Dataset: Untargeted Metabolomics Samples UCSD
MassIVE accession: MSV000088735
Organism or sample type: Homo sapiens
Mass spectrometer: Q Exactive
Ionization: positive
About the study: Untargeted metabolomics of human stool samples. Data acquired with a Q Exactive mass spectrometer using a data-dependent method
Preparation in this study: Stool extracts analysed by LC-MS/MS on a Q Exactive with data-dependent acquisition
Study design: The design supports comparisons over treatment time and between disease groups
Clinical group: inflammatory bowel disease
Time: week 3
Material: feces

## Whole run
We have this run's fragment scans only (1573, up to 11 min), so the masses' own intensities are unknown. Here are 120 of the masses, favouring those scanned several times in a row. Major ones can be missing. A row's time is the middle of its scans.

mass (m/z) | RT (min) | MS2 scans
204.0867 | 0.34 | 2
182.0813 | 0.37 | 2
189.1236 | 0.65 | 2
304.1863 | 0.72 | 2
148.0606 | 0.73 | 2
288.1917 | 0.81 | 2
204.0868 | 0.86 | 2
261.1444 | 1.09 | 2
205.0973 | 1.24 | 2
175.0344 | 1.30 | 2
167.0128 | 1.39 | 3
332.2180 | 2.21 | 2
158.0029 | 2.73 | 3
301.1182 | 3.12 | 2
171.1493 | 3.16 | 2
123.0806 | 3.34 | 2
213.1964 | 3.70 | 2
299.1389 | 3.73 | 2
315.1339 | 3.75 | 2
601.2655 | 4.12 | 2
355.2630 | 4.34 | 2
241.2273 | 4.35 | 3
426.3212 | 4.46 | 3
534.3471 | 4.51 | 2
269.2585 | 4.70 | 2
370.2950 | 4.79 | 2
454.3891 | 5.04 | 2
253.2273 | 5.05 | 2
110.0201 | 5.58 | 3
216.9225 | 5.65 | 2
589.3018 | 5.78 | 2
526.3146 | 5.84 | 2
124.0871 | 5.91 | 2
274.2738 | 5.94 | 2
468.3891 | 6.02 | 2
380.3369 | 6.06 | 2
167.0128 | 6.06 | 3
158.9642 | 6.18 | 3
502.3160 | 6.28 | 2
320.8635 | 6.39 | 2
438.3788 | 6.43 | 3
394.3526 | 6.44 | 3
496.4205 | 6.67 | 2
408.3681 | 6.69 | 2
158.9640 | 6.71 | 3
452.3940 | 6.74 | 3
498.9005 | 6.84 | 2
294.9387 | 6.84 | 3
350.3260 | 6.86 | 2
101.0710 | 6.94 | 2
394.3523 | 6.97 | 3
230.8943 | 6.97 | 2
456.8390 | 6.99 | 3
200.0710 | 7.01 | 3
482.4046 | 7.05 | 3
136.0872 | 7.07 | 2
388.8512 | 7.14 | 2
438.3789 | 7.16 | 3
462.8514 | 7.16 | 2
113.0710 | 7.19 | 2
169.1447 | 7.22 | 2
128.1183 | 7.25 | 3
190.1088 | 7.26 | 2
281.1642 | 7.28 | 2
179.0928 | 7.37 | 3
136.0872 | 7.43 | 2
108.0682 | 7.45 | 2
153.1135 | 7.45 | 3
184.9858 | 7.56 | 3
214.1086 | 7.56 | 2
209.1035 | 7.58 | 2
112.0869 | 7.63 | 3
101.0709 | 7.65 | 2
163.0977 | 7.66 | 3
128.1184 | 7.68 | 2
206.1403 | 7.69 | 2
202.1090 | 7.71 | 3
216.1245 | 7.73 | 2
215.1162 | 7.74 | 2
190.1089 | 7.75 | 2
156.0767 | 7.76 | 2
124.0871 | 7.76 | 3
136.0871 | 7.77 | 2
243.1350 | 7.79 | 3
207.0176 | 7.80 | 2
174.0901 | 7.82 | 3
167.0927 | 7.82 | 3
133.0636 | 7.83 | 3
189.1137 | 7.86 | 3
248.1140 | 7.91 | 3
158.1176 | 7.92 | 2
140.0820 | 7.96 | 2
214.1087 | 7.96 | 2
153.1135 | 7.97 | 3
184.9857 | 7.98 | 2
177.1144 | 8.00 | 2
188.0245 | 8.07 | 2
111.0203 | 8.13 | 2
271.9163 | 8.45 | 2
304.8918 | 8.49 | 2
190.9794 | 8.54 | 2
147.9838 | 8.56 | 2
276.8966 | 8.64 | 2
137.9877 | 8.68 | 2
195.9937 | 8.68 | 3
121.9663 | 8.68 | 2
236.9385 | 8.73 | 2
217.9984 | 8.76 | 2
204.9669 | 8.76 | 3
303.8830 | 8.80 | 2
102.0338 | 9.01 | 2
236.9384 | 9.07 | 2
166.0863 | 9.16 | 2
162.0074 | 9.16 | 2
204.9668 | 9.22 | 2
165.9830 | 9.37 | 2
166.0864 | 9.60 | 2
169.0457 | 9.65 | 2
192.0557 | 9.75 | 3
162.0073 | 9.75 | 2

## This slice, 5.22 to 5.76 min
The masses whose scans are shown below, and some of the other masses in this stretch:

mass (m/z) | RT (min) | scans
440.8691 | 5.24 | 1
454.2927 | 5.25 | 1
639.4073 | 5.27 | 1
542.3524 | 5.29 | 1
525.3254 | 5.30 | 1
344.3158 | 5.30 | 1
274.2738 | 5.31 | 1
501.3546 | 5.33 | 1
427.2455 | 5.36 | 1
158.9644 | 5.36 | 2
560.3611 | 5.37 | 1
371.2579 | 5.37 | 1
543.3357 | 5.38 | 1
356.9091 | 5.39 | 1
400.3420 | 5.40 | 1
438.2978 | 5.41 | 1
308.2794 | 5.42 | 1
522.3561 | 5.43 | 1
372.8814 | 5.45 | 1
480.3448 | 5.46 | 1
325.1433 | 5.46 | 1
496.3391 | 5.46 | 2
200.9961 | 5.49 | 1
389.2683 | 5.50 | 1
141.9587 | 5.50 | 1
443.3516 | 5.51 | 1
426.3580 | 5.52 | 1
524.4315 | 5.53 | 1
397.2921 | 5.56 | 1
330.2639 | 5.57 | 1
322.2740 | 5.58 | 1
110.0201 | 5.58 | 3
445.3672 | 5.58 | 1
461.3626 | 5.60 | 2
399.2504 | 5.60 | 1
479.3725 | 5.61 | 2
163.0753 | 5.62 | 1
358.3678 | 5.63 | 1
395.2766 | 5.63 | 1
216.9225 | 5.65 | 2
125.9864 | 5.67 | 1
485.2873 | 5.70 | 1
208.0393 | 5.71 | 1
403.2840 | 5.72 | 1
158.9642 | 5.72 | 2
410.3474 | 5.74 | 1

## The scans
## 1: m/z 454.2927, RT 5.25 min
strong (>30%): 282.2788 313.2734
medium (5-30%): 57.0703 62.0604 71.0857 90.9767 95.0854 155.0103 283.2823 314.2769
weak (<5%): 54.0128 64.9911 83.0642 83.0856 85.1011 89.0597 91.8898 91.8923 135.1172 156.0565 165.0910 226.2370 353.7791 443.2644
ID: [M+H]+ of LPE 16:0, C21H44NO7P (rule-based lipid annotation). The spectrum gives chain length, not branching or attachment site.
Peak formulas, by exact mass: 57.0703 C4H9+; 62.0604 C2H8NO+; 71.0857 C5H11+; 83.0856 C6H11+; 89.0597 C4H9O2+; 95.0854 C7H11+; 155.0103 C3H8O5P+; 165.0910 C10H13O2+; 282.2788 C18H36NO+; 313.2734 C19H37O3+

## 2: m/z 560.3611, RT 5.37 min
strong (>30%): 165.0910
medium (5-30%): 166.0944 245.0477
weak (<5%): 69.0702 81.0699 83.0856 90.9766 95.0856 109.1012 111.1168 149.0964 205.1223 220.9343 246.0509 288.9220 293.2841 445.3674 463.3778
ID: C29H54NO7S+; most likely C29H50O7S as [M+NH4]+. No structure assigned. Class: Prenol lipids.
Peak formulas, by exact mass: 165.0910 C10H13O2+; 245.0477 C10H13O5S+

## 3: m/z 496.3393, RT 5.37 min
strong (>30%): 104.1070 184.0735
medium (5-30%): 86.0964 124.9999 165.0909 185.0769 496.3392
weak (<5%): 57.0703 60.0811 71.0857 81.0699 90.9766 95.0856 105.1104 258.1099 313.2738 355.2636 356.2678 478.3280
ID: [M+H]+ of LPC 16:0, C24H50NO7P (rule-based lipid annotation).
Peak formulas, by exact mass: 60.0811 C3H10N+; 86.0964 C5H12N+; 104.1070 C5H14NO+; 124.9999 C2H6O4P+; 165.0909 C10H13O2+; 184.0735 C5H15NO4P+; 496.3392 C24H51NO7P+ (precursor)

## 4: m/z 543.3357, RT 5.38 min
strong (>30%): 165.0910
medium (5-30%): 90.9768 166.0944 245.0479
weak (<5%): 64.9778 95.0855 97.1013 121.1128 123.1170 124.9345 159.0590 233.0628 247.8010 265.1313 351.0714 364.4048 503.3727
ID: Comes out with scan 2, and the two masses fit one molecule, C29H50O7S, as [M+NH4]+ there and [M+H]+ here. That would make the ion C29H51O7S+.
Peak formulas, by exact mass: 95.0855 C7H11+; 165.0910 C10H13O2+; 245.0479 C10H13O5S+

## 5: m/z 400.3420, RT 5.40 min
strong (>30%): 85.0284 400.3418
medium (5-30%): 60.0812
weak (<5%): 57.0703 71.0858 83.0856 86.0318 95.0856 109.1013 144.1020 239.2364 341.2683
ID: Ion formula C23H46NO4+; adduct and structure open. Class: Fatty Acyls.
Peak formulas, by exact mass: 60.0812 C3H10N+; 85.0284 C4H5O2+; 341.2683 C20H37O4+; 400.3418 C23H46NO4+ (precursor)

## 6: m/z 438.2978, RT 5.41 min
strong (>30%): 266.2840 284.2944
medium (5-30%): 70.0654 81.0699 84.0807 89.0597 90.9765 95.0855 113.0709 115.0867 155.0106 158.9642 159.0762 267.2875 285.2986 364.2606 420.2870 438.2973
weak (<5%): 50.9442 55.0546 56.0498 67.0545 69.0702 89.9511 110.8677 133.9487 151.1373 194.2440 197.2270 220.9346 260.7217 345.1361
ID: Level 3: C21H44NO6P | [M+H]+ | LPE O-16:1 or isomer. The chain is known only by its carbons and double bonds. Compound class: ether lysophosphatidylethanolamine.
Peak formulas, by exact mass: 81.0699 C6H9+; 84.0807 C5H10N+; 95.0855 C7H11+; 155.0106 C3H8O5P+; 266.2840 C18H36N+; 284.2944 C18H38NO+; 364.2606 C18H39NO4P+; 420.2870 C21H43NO5P+; 438.2973 C21H45NO6P+ (precursor)

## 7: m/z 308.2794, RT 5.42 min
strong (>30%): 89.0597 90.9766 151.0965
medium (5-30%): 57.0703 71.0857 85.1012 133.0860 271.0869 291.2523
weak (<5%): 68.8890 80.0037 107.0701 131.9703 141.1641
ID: C16H38NO4+; most likely C16H34O4 as [M+NH4]+. No structure assigned. Class: Organooxygen compounds.
Candidates for C16H34O4 [M+NH4]+, with the chance of each: 2-[2-(2-decoxyethoxy)ethoxy]ethanol, CCCCCCCCCCOCCOCCOCCO, p=49%; 2-[2-[2-(8-methylnonoxy)ethoxy]ethoxy]ethanol, CC(C)CCCCCCCOCCOCCOCCO, p=14%; 2-[2-[2-(3-methylnonoxy)ethoxy]ethoxy]ethanol, CCCCCCC(C)CCOCCOCCOCCO, p=6%; 2-[2-[2-(7-methylnonoxy)ethoxy]ethoxy]ethanol, CCC(C)CCCCCCOCCOCCOCCO, p=4%; not listed, p=27%
Peak formulas, by exact mass: 57.0703 C4H9+; 71.0857 C5H11+; 85.1012 C6H13+; 107.0701 C4H11O3+; 151.0965 C6H15O4+; 291.2523 C16H35O4+

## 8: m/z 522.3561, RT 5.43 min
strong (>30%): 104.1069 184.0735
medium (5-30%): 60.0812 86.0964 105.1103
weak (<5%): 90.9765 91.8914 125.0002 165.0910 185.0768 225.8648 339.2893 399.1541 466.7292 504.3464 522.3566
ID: Level 3: LPC 18:1 | C26H52NO7P | [M+H]+. The chain is known only by its carbons and double bonds.
Peak formulas, by exact mass: 60.0812 C3H10N+; 86.0964 C5H12N+; 104.1069 C5H14NO+; 125.0002 C2H6O4P+; 184.0735 C5H15NO4P+; 522.3566 C26H53NO7P+ (precursor)

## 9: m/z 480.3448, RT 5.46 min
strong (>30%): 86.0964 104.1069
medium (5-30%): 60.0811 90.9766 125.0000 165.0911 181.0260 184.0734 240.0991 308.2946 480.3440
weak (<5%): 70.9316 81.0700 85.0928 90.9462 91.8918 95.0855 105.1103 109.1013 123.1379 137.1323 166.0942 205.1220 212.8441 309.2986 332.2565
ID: C24H51NO6P+; most likely C24H50NO6P as [M+H]+. No structure assigned. Class: Glycerophospholipids.
Peak formulas, by exact mass: 60.0811 C3H10N+; 86.0964 C5H12N+; 104.1069 C5H14NO+; 125.0000 C2H6O4P+; 165.0911 C10H13O2+; 181.0260 C5H10O5P+; 184.0734 C5H15NO4P+; 240.0991 C8H19NO5P+; 308.2946 C20H38NO+; 480.3440 C24H51NO6P+ (precursor)

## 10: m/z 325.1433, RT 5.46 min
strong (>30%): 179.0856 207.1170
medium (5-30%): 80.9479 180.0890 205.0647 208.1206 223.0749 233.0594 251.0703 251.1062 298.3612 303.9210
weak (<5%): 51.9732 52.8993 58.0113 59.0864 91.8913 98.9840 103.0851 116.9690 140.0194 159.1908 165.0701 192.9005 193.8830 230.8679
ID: C20H21O4+; most likely C20H20O4 as [M+H]+. No structure assigned.
Peak formulas, by exact mass: 165.0701 C13H9+; 179.0856 C14H11+; 205.0647 C15H9O+; 207.1170 C16H15+; 223.0749 C15H11O2+; 251.0703 C16H11O3+; 251.1062 C17H15O2+

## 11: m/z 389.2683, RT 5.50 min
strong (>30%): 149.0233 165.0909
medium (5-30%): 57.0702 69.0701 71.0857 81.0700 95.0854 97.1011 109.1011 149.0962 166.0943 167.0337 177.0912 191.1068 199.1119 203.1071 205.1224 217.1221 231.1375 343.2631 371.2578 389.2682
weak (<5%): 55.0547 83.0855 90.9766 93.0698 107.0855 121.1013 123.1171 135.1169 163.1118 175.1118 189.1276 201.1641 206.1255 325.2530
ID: Ion formula C24H37O4+; adduct and structure open.
Peak formulas, by exact mass: 55.0547 C4H7+; 57.0702 C4H9+; 69.0701 C5H9+; 71.0857 C5H11+; 81.0700 C6H9+; 95.0854 C7H11+; 97.1011 C7H13+; 109.1011 C8H13+; 121.1013 C9H13+; 135.1169 C10H15+; 149.0233 C8H5O3+; 149.0962 C10H13O+; 163.1118 C11H15O+; 165.0909 C10H13O2+; 167.0337 C8H7O4+; 175.1118 C12H15O+; 177.0912 C11H13O2+; 189.1276 C13H17O+; 191.1068 C12H15O2+; 199.1119 C14H15O+; 203.1071 C13H15O2+; 205.1224 C13H17O2+; 217.1221 C14H17O2+; 231.1375 C15H19O2+; 343.2631 C23H35O2+; 371.2578 C24H35O3+; 389.2682 C24H37O4+ (precursor)

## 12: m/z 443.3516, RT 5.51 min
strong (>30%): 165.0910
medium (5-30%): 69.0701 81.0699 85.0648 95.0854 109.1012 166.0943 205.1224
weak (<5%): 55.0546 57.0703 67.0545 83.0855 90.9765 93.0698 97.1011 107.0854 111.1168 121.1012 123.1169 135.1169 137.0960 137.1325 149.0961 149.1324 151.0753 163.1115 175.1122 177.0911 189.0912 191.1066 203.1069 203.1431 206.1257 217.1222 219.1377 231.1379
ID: Ion formula C29H47O3+; adduct and structure open. Class: Prenol lipids.
Peak formulas, by exact mass: 69.0701 C5H9+; 81.0699 C6H9+; 85.0648 C5H9O+; 95.0854 C7H11+; 109.1012 C8H13+; 123.1169 C9H15+; 149.0961 C10H13O+; 165.0910 C10H13O2+; 177.0911 C11H13O2+; 203.1069 C13H15O2+; 205.1224 C13H17O2+

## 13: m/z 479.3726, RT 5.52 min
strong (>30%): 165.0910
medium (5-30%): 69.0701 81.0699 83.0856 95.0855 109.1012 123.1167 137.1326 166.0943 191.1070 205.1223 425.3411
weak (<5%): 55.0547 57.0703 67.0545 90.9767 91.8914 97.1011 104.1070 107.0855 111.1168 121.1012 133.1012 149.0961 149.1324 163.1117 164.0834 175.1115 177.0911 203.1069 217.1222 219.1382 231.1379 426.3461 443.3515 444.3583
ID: C29H51O5+; most likely C29H50O5 as [M+H]+. No structure assigned. Class: Prenol lipids.
Peak formulas, by exact mass: 69.0701 C5H9+; 81.0699 C6H9+; 83.0856 C6H11+; 95.0855 C7H11+; 109.1012 C8H13+; 123.1167 C9H15+; 137.1326 C10H17+; 149.0961 C10H13O+; 165.0910 C10H13O2+; 177.0911 C11H13O2+; 191.1070 C12H15O2+; 203.1069 C13H15O2+; 205.1223 C13H17O2+; 425.3411 C29H45O2+

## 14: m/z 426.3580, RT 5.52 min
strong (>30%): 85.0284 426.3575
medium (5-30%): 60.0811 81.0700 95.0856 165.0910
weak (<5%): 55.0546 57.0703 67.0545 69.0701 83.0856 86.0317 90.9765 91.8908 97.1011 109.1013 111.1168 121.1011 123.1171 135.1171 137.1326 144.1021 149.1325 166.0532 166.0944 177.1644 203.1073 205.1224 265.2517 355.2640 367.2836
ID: acylcarnitine; CAR 18:1; C25H47NO4; [M+H]+. Double-bond position and branching are not determined.
Peak formulas, by exact mass: 60.0811 C3H10N+; 81.0700 C6H9+; 85.0284 C4H5O2+; 95.0856 C7H11+; 165.0910 C10H13O2+; 426.3575 C25H48NO4+ (precursor)

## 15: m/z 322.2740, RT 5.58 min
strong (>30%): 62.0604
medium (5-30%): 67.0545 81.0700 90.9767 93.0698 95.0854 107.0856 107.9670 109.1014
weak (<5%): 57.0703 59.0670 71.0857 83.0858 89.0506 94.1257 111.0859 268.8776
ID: Level 3: NAE 18:3 | C20H35NO2 | [M+H]+. The chain is known only by its carbons and double bonds.
Peak formulas, by exact mass: 57.0703 C4H9+; 62.0604 C2H8NO+; 67.0545 C5H7+; 81.0700 C6H9+; 93.0698 C7H9+; 95.0854 C7H11+; 107.0856 C8H11+; 109.1014 C8H13+

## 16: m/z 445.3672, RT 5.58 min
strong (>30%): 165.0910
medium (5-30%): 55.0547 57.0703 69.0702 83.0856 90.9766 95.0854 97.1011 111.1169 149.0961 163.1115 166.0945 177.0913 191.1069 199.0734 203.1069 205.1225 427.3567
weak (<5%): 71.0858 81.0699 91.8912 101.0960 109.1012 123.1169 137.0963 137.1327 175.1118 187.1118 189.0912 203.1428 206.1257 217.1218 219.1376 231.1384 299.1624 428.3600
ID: Ion formula C29H49O3+; adduct and structure open. Class: Prenol lipids.
Peak formulas, by exact mass: 55.0547 C4H7+; 57.0703 C4H9+; 69.0702 C5H9+; 71.0858 C5H11+; 81.0699 C6H9+; 83.0856 C6H11+; 95.0854 C7H11+; 97.1011 C7H13+; 111.1169 C8H15+; 149.0961 C10H13O+; 163.1115 C11H15O+; 165.0910 C10H13O2+; 177.0913 C11H13O2+; 191.1069 C12H15O2+; 203.1069 C13H15O2+; 205.1225 C13H17O2+; 219.1376 C14H19O2+; 427.3567 C29H47O2+

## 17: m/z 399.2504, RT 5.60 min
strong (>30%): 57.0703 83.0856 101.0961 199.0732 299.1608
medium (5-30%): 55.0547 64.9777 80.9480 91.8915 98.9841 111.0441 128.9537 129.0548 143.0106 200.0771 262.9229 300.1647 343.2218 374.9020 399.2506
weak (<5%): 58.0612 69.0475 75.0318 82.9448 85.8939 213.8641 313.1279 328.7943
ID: C18H39O7P, seen as [M+H]+; assigned to Tri(butoxyethyl)phosphate, CCCCOCCOP(=O)(OCCOCCCC)OCCOCCCC. Class: Organic phosphoric acids and derivatives.
Candidates for C18H39O7P [M+H]+, with the chance of each: Tri(butoxyethyl)phosphate, CCCCOCCOP(=O)(OCCOCCCC)OCCOCCCC, p=93%; not listed, p=7%
Peak formulas, by exact mass: 55.0547 C4H7+; 57.0703 C4H9+ (*CCCC); 83.0856 C6H11+; 98.9841 H4O4P+; 101.0961 C6H13O+ (*CCOCCCC); 111.0441 C6H7O2+; 129.0548 C6H9O3+; 143.0106 C2H8O5P+; 199.0732 C6H16O5P+; 299.1608 C12H28O6P+ (*OP(=O)(OCCOCCCC)OCCOCCCC); 399.2506 C18H40O7P+ (precursor)

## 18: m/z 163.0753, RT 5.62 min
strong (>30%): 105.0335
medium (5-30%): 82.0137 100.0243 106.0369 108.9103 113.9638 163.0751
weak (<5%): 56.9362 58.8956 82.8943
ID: Ion formula C10H11O2+; adduct and structure open. Possibly formed in the source.
Peak formulas, by exact mass: 105.0335 C7H5O+; 163.0751 C10H11O2+ (precursor)

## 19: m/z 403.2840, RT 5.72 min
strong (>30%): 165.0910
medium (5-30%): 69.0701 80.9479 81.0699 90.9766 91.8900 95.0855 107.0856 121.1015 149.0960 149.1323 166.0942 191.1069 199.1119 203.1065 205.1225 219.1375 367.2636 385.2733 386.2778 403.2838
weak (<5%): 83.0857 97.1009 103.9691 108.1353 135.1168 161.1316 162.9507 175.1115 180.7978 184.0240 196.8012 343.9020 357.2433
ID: Ion formula C25H39O4+; adduct and structure open.
Peak formulas, by exact mass: 69.0701 C5H9+; 81.0699 C6H9+; 83.0857 C6H11+; 95.0855 C7H11+; 97.1009 C7H13+; 107.0856 C8H11+; 121.1015 C9H13+; 135.1168 C10H15+; 149.0960 C10H13O+; 149.1323 C11H17+; 161.1316 C12H17+; 165.0910 C10H13O2+; 175.1115 C12H15O+; 191.1069 C12H15O2+; 199.1119 C14H15O+; 203.1065 C13H15O2+; 205.1225 C13H17O2+; 219.1375 C14H19O2+; 357.2433 C23H33O3+; 367.2636 C25H35O2+; 385.2733 C25H37O3+; 403.2838 C25H39O4+ (precursor)

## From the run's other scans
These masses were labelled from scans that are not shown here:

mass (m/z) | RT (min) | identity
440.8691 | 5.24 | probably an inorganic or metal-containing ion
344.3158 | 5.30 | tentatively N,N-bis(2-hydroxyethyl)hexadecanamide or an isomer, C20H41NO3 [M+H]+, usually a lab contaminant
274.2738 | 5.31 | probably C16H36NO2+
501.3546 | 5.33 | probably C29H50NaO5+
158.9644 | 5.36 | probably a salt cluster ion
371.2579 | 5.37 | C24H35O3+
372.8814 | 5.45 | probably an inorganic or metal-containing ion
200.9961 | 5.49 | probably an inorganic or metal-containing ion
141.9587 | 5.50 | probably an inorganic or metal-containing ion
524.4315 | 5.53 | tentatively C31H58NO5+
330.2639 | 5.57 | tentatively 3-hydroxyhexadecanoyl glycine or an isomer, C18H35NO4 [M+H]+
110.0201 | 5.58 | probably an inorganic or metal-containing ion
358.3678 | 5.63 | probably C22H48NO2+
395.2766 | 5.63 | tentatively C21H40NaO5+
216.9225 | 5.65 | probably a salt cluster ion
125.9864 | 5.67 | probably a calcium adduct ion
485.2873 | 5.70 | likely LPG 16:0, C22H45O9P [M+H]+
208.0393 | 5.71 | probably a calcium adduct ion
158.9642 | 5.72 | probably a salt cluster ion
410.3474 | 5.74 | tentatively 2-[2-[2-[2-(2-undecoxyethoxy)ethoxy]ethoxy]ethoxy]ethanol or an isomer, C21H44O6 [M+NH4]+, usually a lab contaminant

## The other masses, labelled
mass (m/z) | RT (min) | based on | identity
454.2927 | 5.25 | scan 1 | LPE 16:0, C21H44NO7P [M+H]+
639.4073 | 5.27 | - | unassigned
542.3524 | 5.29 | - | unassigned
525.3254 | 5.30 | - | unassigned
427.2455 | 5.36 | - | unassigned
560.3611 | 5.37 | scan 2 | probably C29H50O7S [M+NH4]+
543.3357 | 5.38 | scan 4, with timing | probably [M+H]+ of the molecule that gives 560.3611 (C29H50O7S)
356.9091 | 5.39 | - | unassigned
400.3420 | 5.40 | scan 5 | C23H46NO4+
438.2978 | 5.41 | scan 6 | tentatively LPE O-16:1 or an isomer, C21H44NO6P [M+H]+
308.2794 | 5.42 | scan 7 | probably C16H34O4 [M+NH4]+
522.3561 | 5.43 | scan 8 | LPC 18:1, C26H52NO7P [M+H]+
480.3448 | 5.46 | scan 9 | probably C24H50NO6P [M+H]+
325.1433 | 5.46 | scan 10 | probably C20H20O4 [M+H]+
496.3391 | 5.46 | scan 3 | LPC 16:0, C24H50NO7P [M+H]+
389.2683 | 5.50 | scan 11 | C24H37O4+
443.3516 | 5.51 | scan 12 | C29H47O3+
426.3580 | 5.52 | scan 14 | CAR 18:1, C25H47NO4 [M+H]+
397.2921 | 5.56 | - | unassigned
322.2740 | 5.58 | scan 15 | NAE 18:3, C20H35NO2 [M+H]+
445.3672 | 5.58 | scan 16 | C29H49O3+
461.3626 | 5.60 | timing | probably [M+H-H2O]+ of the molecule that gives 479.3725 (C29H50O5)
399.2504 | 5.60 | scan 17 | Tri(butoxyethyl)phosphate, C18H39O7P [M+H]+, usually a lab contaminant
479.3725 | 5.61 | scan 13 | probably C29H50O5 [M+H]+
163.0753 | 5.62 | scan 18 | C10H11O2+
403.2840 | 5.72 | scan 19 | C25H39O4+

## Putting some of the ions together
- At 5.37 min, 2 masses probably come from one molecule, C29H50O7S: 560.3611 [M+NH4]+ and 543.3357 [M+H]+.
- At 5.61 min, 2 masses probably come from one molecule, C29H50O5: 479.3725 [M+H]+ and 461.3626 [M+H-H2O]+.